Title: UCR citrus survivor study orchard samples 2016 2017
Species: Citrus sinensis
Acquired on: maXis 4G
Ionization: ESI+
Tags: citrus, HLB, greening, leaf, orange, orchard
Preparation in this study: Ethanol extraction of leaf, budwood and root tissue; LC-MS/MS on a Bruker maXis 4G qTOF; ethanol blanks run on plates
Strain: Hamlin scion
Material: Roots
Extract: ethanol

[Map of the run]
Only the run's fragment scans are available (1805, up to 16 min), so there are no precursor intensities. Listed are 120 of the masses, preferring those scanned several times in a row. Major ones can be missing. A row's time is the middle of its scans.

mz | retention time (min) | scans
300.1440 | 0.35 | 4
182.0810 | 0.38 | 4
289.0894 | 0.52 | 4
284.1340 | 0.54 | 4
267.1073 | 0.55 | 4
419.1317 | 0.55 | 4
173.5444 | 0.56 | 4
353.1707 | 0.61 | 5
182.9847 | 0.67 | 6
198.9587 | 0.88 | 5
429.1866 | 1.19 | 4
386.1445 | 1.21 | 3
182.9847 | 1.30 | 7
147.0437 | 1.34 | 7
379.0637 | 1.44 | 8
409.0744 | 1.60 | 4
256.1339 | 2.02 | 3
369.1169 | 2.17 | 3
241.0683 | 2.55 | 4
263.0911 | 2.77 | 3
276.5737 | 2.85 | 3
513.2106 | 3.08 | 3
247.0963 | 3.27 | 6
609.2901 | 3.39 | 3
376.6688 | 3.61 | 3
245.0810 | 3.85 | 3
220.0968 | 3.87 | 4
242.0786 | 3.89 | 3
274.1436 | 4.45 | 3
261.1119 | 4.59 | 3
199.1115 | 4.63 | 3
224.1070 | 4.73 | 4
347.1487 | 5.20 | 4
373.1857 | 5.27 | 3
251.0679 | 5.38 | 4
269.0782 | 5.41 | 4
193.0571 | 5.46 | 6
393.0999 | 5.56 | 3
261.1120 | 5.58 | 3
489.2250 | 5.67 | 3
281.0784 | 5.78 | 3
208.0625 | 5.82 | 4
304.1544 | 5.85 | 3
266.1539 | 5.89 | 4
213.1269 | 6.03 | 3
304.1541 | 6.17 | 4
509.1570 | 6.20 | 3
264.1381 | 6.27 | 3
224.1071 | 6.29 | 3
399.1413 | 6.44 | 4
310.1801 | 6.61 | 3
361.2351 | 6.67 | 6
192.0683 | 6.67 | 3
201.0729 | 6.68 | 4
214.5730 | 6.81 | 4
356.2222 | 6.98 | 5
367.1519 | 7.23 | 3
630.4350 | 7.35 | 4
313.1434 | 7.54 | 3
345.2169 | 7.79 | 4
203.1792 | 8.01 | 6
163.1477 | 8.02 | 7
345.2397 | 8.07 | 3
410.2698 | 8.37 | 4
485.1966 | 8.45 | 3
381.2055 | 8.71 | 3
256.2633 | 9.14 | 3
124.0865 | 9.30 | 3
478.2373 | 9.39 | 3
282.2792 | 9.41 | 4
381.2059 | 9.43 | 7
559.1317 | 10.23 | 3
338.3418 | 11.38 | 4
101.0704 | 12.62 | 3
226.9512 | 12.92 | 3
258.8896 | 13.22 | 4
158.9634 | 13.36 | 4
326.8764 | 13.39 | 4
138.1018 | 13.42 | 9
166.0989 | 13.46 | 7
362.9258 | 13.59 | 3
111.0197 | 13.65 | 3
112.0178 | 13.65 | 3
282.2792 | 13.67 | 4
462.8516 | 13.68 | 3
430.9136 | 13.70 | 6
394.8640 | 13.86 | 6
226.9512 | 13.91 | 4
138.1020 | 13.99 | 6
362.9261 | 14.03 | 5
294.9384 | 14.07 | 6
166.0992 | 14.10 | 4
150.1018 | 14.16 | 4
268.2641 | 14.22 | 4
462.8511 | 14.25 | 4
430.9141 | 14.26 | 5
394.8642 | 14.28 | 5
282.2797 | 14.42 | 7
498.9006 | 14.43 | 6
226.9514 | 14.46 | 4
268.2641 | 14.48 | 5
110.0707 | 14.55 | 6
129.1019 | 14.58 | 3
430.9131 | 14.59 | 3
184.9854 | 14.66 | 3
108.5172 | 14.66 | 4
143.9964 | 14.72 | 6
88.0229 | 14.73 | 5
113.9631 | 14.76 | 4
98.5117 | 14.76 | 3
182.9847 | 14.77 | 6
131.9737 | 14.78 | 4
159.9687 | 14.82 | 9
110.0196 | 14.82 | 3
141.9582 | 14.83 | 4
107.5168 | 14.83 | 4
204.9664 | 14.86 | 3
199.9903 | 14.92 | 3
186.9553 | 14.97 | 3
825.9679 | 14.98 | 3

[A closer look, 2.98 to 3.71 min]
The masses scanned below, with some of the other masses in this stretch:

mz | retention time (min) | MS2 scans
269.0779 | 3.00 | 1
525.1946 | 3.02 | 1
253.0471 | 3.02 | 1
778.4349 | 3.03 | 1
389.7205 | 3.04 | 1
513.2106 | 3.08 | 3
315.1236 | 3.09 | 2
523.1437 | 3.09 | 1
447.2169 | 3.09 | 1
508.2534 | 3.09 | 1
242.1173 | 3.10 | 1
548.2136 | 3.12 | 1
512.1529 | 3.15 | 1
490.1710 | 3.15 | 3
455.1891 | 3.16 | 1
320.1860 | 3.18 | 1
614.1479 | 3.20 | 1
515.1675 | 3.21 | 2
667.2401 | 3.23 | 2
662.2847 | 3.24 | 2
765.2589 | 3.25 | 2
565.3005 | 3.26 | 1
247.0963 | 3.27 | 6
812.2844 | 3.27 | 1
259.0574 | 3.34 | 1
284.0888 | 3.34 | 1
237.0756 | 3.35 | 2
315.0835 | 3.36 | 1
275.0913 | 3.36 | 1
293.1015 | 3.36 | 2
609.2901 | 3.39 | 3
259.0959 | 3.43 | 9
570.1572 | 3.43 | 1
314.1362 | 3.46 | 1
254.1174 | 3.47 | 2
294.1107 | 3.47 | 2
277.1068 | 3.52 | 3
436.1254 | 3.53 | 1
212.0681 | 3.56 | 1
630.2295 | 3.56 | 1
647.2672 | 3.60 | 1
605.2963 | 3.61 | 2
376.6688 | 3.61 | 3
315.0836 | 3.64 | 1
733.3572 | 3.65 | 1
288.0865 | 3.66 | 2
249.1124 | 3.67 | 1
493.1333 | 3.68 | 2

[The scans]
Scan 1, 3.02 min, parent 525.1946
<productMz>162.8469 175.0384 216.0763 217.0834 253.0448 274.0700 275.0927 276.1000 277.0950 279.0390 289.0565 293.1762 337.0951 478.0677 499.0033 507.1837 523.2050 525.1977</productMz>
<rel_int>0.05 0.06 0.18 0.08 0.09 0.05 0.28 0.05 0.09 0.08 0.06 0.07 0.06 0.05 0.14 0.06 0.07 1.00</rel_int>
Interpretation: Ion formula probably C23H34NaO12+. This ion alone may not settle the call. (p = 0.62).
Peaks: 175.0384 C10H7O3+ | 275.0927 C15H15O5+ | 289.0565 C11H13O9+ | 293.1762 C17H25O4+ | 507.1837 C23H32NaO11+ (loss of H2O) | 525.1977 precursor

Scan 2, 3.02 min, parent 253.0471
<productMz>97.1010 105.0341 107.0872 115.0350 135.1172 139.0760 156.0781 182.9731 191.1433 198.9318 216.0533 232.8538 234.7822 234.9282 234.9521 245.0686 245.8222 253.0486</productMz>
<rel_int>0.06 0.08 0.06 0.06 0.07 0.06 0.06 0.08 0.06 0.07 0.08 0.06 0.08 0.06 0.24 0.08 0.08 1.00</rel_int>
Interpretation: Ion formula probably C13H10NaO4+. This ion alone may not settle the call.

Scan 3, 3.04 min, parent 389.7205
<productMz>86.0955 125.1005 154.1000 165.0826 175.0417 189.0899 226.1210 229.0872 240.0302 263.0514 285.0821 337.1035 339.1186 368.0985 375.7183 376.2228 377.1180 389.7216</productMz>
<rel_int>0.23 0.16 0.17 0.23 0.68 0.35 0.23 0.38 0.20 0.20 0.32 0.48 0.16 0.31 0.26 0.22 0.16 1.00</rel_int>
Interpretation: Fragments with one fitting formula: 86.0955 C5H12N+. Possible markers: 86.0955 (leucine or isoleucine immonium).

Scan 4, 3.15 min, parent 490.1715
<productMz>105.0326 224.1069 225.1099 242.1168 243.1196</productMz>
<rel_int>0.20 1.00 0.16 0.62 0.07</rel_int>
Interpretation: Ion formula probably C24H28NO10+. (p = 0.77).
Peaks: 105.0326 C7H5O+ | 224.1069 C15H14NO+ | 242.1168 C15H16NO2+

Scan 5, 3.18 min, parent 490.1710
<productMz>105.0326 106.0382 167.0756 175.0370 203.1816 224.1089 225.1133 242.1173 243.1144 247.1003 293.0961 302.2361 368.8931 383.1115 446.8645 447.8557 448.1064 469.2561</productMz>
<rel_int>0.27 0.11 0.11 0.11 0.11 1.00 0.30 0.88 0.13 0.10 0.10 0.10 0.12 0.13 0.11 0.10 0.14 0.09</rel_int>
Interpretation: Ion formula probably C24H28NO10+. A better scan would help confirm this.

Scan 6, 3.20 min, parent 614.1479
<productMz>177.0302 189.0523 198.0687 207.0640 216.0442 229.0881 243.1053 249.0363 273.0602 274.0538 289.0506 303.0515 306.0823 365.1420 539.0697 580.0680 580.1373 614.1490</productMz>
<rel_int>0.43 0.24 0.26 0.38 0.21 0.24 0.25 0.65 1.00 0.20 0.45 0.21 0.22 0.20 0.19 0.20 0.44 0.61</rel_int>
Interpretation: Ranked ion formulas (unconfirmed): C27H29NNaO14+ 0.17.

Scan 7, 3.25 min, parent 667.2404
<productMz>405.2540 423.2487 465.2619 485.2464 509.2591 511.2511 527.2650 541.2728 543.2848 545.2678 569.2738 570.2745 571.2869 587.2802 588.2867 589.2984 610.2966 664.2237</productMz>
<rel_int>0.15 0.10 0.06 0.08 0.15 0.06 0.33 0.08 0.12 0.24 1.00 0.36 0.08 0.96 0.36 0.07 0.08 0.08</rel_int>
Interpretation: Ion formula probably C30H44NaO13S+. A better scan would help confirm this. (p = 0.75).
Peaks: 485.2464 C26H38NaO7+ (loss of C4H6O6S) | 541.2728 C29H42NaO8+ (loss of CH2O5S) | 545.2678 C28H42NaO9+ (loss of C2H2O4S) | 569.2738 C30H42NaO9+ (loss of H2O4S) | 571.2869 C30H44NaO9+ (loss of O4S) | 587.2802 C30H44NaO10+ (loss of SO3)

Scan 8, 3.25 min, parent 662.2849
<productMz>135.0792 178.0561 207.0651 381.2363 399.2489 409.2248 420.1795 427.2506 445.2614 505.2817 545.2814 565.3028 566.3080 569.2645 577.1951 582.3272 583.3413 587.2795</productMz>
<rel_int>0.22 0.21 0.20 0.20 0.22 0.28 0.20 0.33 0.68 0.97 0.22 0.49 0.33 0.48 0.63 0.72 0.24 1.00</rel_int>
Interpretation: Ion formula probably C30H48NO13S+. A better scan would help confirm this. (p = 0.79).
Peaks: 135.0792 C9H11O+ | 207.0651 C11H11O4+ | 399.2489 C25H35O4+ | 409.2248 C19H37O7S+ | 565.3028 C30H45O10+ (loss of H3NO3S) | 577.1951 C25H37O13S+ (loss of C5H11N) | 582.3272 C30H48NO10+ (loss of SO3)

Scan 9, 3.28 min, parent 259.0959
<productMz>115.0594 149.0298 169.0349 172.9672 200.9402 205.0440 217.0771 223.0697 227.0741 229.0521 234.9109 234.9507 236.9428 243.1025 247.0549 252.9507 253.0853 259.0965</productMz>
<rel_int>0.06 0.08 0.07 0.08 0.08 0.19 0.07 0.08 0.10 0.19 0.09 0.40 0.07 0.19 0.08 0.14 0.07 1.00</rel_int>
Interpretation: Composition C15H15O4+; not identified further. A better scan would help confirm this.

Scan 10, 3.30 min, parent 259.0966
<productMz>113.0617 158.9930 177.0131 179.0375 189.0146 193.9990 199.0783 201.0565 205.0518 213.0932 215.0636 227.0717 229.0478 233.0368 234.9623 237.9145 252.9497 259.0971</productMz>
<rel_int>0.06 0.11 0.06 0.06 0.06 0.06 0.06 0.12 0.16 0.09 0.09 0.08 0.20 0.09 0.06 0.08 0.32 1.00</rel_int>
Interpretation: Ion formula probably C15H15O4+.

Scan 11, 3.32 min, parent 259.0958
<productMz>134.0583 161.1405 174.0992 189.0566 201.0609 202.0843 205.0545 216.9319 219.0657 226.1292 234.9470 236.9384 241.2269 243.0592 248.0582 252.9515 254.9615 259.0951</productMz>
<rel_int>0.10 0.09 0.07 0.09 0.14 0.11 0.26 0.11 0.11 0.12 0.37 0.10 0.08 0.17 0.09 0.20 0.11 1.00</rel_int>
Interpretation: Composition C15H15O4+; not identified further. A better scan would help confirm this.

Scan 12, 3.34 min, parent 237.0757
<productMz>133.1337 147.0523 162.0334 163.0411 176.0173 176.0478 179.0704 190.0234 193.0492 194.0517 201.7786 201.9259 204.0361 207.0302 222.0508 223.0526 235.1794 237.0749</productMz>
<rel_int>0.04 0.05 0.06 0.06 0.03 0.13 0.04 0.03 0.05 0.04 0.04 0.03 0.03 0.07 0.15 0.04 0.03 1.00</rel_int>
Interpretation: Not annotated.

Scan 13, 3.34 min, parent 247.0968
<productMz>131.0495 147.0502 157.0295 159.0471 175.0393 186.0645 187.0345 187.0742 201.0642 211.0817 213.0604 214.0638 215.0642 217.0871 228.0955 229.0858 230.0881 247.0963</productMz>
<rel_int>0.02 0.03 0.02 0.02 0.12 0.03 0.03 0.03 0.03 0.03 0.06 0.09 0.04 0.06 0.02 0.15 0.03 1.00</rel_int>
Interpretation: Composition C14H15O4+; not identified further.

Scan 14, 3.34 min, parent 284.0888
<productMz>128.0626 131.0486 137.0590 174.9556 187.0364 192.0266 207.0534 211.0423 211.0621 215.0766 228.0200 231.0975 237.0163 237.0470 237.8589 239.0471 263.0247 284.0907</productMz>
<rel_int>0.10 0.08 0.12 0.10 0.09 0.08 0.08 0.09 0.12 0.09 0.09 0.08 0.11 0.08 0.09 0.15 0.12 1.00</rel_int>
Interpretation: Composition C14H15NNaO4+; not identified further. This ion alone may not settle the call.

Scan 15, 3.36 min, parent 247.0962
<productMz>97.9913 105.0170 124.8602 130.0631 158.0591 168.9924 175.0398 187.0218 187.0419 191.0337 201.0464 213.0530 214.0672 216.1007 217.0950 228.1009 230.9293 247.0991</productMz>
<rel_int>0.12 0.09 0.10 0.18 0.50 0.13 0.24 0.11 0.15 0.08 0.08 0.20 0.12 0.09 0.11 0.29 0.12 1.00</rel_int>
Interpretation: Neutral losses: C4H8 to 191.0337.

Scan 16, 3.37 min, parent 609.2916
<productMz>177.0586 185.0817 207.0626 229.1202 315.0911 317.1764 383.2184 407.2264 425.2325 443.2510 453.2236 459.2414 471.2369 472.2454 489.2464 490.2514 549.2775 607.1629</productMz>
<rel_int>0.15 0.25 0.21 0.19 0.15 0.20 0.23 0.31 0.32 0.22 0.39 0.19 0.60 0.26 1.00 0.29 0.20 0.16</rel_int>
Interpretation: Ion formula probably C31H45O12+. A better scan would help confirm this. (p = 0.78).
Peaks: 185.0817 C9H13O4+ | 229.1202 C15H17O2+ | 315.0911 C10H19O11+ | 317.1764 C19H25O4+ | 383.2184 C24H31O4+ | 407.2264 C19H35O9+ | 425.2325 C26H33O5+ (loss of C5H12O7) | 443.2510 C19H39O11+ (loss of C12H6O) | 459.2414 C19H39O12+ (loss of C12H6) | 471.2369 C27H35O7+ (loss of C4H10O5) | 489.2464 C27H37O8+ (loss of C4H8O4)

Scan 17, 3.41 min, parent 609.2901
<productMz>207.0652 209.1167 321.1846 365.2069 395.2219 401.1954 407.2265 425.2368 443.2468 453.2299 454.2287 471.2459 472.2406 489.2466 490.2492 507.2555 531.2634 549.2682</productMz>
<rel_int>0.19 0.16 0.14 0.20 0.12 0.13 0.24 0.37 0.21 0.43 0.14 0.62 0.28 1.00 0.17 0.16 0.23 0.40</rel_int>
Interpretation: Ion formula probably C31H45O12+. A better scan would help confirm this. (p = 0.79).
Peaks: 207.0652 C11H11O4+ | 209.1167 C12H17O3+ | 321.1846 C22H25O2+ | 365.2069 C24H29O3+ | 395.2219 C25H31O4+ | 401.1954 C23H29O6+ | 407.2265 C19H35O9+ | 425.2368 C19H37O10+ (loss of C12H8O2) | 443.2468 C19H39O11+ (loss of C12H6O) | 453.2299 C20H37O11+ (loss of C11H8O) | 471.2459 C20H39O12+ (loss of C11H6) | 489.2466 C27H37O8+ (loss of C4H8O4) | 507.2555 C27H39O9+ (loss of C4H6O3) | 549.2682 C29H41O10+ (loss of C2H4O2)

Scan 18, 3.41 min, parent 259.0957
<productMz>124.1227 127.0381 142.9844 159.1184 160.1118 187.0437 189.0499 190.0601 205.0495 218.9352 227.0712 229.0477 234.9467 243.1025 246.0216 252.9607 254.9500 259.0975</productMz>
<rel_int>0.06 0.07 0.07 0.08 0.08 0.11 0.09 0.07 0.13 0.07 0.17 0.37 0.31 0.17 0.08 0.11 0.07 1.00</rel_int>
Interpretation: Ion formula probably C15H15O4+.

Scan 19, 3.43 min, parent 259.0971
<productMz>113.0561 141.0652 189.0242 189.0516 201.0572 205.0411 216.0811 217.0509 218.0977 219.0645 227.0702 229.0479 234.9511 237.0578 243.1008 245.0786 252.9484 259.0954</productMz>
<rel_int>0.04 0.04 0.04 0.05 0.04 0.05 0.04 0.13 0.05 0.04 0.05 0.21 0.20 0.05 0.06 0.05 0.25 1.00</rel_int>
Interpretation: Ion formula probably C15H15O4+.

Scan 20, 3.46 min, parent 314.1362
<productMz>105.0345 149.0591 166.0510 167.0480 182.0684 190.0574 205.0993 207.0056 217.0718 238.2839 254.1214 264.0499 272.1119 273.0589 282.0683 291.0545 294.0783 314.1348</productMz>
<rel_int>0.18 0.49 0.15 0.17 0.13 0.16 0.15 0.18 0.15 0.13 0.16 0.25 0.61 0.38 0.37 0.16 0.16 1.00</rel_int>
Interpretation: Ion formula probably C16H21NNaO4+. This ion alone may not settle the call. Some main peaks are unassigned, so the spectrum may be mixed.

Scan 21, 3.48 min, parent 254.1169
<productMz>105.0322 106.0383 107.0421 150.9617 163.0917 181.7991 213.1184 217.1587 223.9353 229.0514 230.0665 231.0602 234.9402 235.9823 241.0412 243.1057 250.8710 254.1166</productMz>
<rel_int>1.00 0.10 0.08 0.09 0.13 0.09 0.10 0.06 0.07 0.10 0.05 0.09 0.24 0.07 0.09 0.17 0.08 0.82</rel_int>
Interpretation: Composition C16H16NO2+; not identified further. A better scan would help confirm this. (p = 0.97).
Peaks: 105.0322 C7H5O+ (loss of C9H11NO) | 254.1166 precursor

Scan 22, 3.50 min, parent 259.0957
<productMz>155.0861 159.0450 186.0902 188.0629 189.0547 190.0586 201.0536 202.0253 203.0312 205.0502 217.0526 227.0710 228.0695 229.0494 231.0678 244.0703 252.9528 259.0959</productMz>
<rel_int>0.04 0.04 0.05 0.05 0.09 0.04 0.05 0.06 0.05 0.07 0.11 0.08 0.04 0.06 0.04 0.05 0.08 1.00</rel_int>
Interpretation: Ion C15H15O4+, likely [M+H]+ of C15H14O4; structure open.

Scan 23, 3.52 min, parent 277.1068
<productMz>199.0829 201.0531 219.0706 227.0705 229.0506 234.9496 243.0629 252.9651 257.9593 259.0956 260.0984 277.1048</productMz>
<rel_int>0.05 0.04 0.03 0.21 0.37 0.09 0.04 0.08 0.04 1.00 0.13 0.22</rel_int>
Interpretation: Ion C15H17O5+, likely [M+H]+ of C15H16O5; structure open. A better scan would help confirm this. (p = 0.76).
Peaks: 201.0531 C12H9O3+ (loss of C3H8O2) | 227.0705 C14H11O3+ | 229.0506 C13H9O4+ | 243.0629 C14H11O4+ | 259.0956 C15H15O4+ (loss of H2O) | 277.1048 precursor

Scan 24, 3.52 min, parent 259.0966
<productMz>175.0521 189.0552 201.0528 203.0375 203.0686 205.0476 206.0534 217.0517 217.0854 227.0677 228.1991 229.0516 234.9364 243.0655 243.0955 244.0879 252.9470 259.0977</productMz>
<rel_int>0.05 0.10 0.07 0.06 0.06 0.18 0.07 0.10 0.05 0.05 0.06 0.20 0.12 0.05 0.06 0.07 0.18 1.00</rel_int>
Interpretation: Composition C15H15O4+; not identified further.

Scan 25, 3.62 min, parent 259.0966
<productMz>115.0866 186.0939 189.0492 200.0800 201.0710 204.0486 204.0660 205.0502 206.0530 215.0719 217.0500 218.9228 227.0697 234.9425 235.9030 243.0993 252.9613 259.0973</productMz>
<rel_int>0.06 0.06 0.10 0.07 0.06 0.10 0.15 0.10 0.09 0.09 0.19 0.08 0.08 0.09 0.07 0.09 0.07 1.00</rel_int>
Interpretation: Ion formula probably C15H15O4+.

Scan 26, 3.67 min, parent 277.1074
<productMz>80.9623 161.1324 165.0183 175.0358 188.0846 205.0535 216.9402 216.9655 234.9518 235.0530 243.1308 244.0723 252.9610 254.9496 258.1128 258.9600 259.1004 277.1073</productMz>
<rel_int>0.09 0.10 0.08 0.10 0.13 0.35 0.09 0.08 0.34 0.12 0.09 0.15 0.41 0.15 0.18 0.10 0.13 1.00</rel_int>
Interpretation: Ion formula probably C15H17O5+.

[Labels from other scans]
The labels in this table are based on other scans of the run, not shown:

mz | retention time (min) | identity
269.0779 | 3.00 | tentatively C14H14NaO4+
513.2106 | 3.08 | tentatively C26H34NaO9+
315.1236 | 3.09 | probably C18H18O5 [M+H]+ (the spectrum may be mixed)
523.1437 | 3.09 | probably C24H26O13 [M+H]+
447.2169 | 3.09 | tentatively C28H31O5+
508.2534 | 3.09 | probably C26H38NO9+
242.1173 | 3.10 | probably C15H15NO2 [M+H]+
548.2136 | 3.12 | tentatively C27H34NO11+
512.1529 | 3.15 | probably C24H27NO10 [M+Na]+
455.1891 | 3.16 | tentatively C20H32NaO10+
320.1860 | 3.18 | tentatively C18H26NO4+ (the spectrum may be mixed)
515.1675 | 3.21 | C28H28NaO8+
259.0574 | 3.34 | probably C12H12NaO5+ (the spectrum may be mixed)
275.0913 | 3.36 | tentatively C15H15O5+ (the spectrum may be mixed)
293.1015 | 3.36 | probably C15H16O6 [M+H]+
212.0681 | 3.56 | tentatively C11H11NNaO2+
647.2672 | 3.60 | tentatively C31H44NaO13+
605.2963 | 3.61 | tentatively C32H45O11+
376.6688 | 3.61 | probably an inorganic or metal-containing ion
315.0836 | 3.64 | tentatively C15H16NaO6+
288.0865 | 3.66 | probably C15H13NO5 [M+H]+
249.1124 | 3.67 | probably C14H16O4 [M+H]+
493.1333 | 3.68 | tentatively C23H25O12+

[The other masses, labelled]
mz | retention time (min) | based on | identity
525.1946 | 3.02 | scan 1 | tentatively C23H34NaO12+
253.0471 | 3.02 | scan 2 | tentatively C13H10NaO4+
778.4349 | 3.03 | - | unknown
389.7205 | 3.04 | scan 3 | unknown
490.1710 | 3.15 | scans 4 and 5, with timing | probably [M+H]+ of the molecule that gives 512.1529 (C24H27NO10)
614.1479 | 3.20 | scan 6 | unknown
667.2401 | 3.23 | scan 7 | tentatively C30H44NaO13S+
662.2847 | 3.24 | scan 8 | tentatively C30H48NO13S+
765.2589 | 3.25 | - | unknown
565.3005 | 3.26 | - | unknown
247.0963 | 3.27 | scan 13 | probably C14H15O4+
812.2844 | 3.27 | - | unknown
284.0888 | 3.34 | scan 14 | probably C14H15NNaO4+
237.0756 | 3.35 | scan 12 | unknown
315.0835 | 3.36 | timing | probably [M+Na]+ of the molecule that gives 293.1015 (C15H16O6)
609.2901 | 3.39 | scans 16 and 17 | tentatively C31H45O12+
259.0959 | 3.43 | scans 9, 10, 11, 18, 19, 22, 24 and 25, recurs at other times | probably C15H14O4 [M+H]+ (perhaps background, or a peak's tail)
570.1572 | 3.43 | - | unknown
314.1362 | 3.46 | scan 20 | tentatively C16H21NNaO4+ (the spectrum may be mixed)
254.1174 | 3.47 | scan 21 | probably C16H16NO2+
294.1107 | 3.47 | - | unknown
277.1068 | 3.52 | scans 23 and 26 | probably C15H16O5 [M+H]+
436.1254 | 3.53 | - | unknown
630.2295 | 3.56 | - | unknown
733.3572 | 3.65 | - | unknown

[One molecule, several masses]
- At 3.15 min, 2 masses probably come from one molecule, C24H27NO10: 512.1529 [M+Na]+ and 490.1710 [M+H]+.
- At 3.36 min, 2 masses probably come from one molecule, C15H16O6: 293.1015 [M+H]+ and 315.0835 [M+Na]+.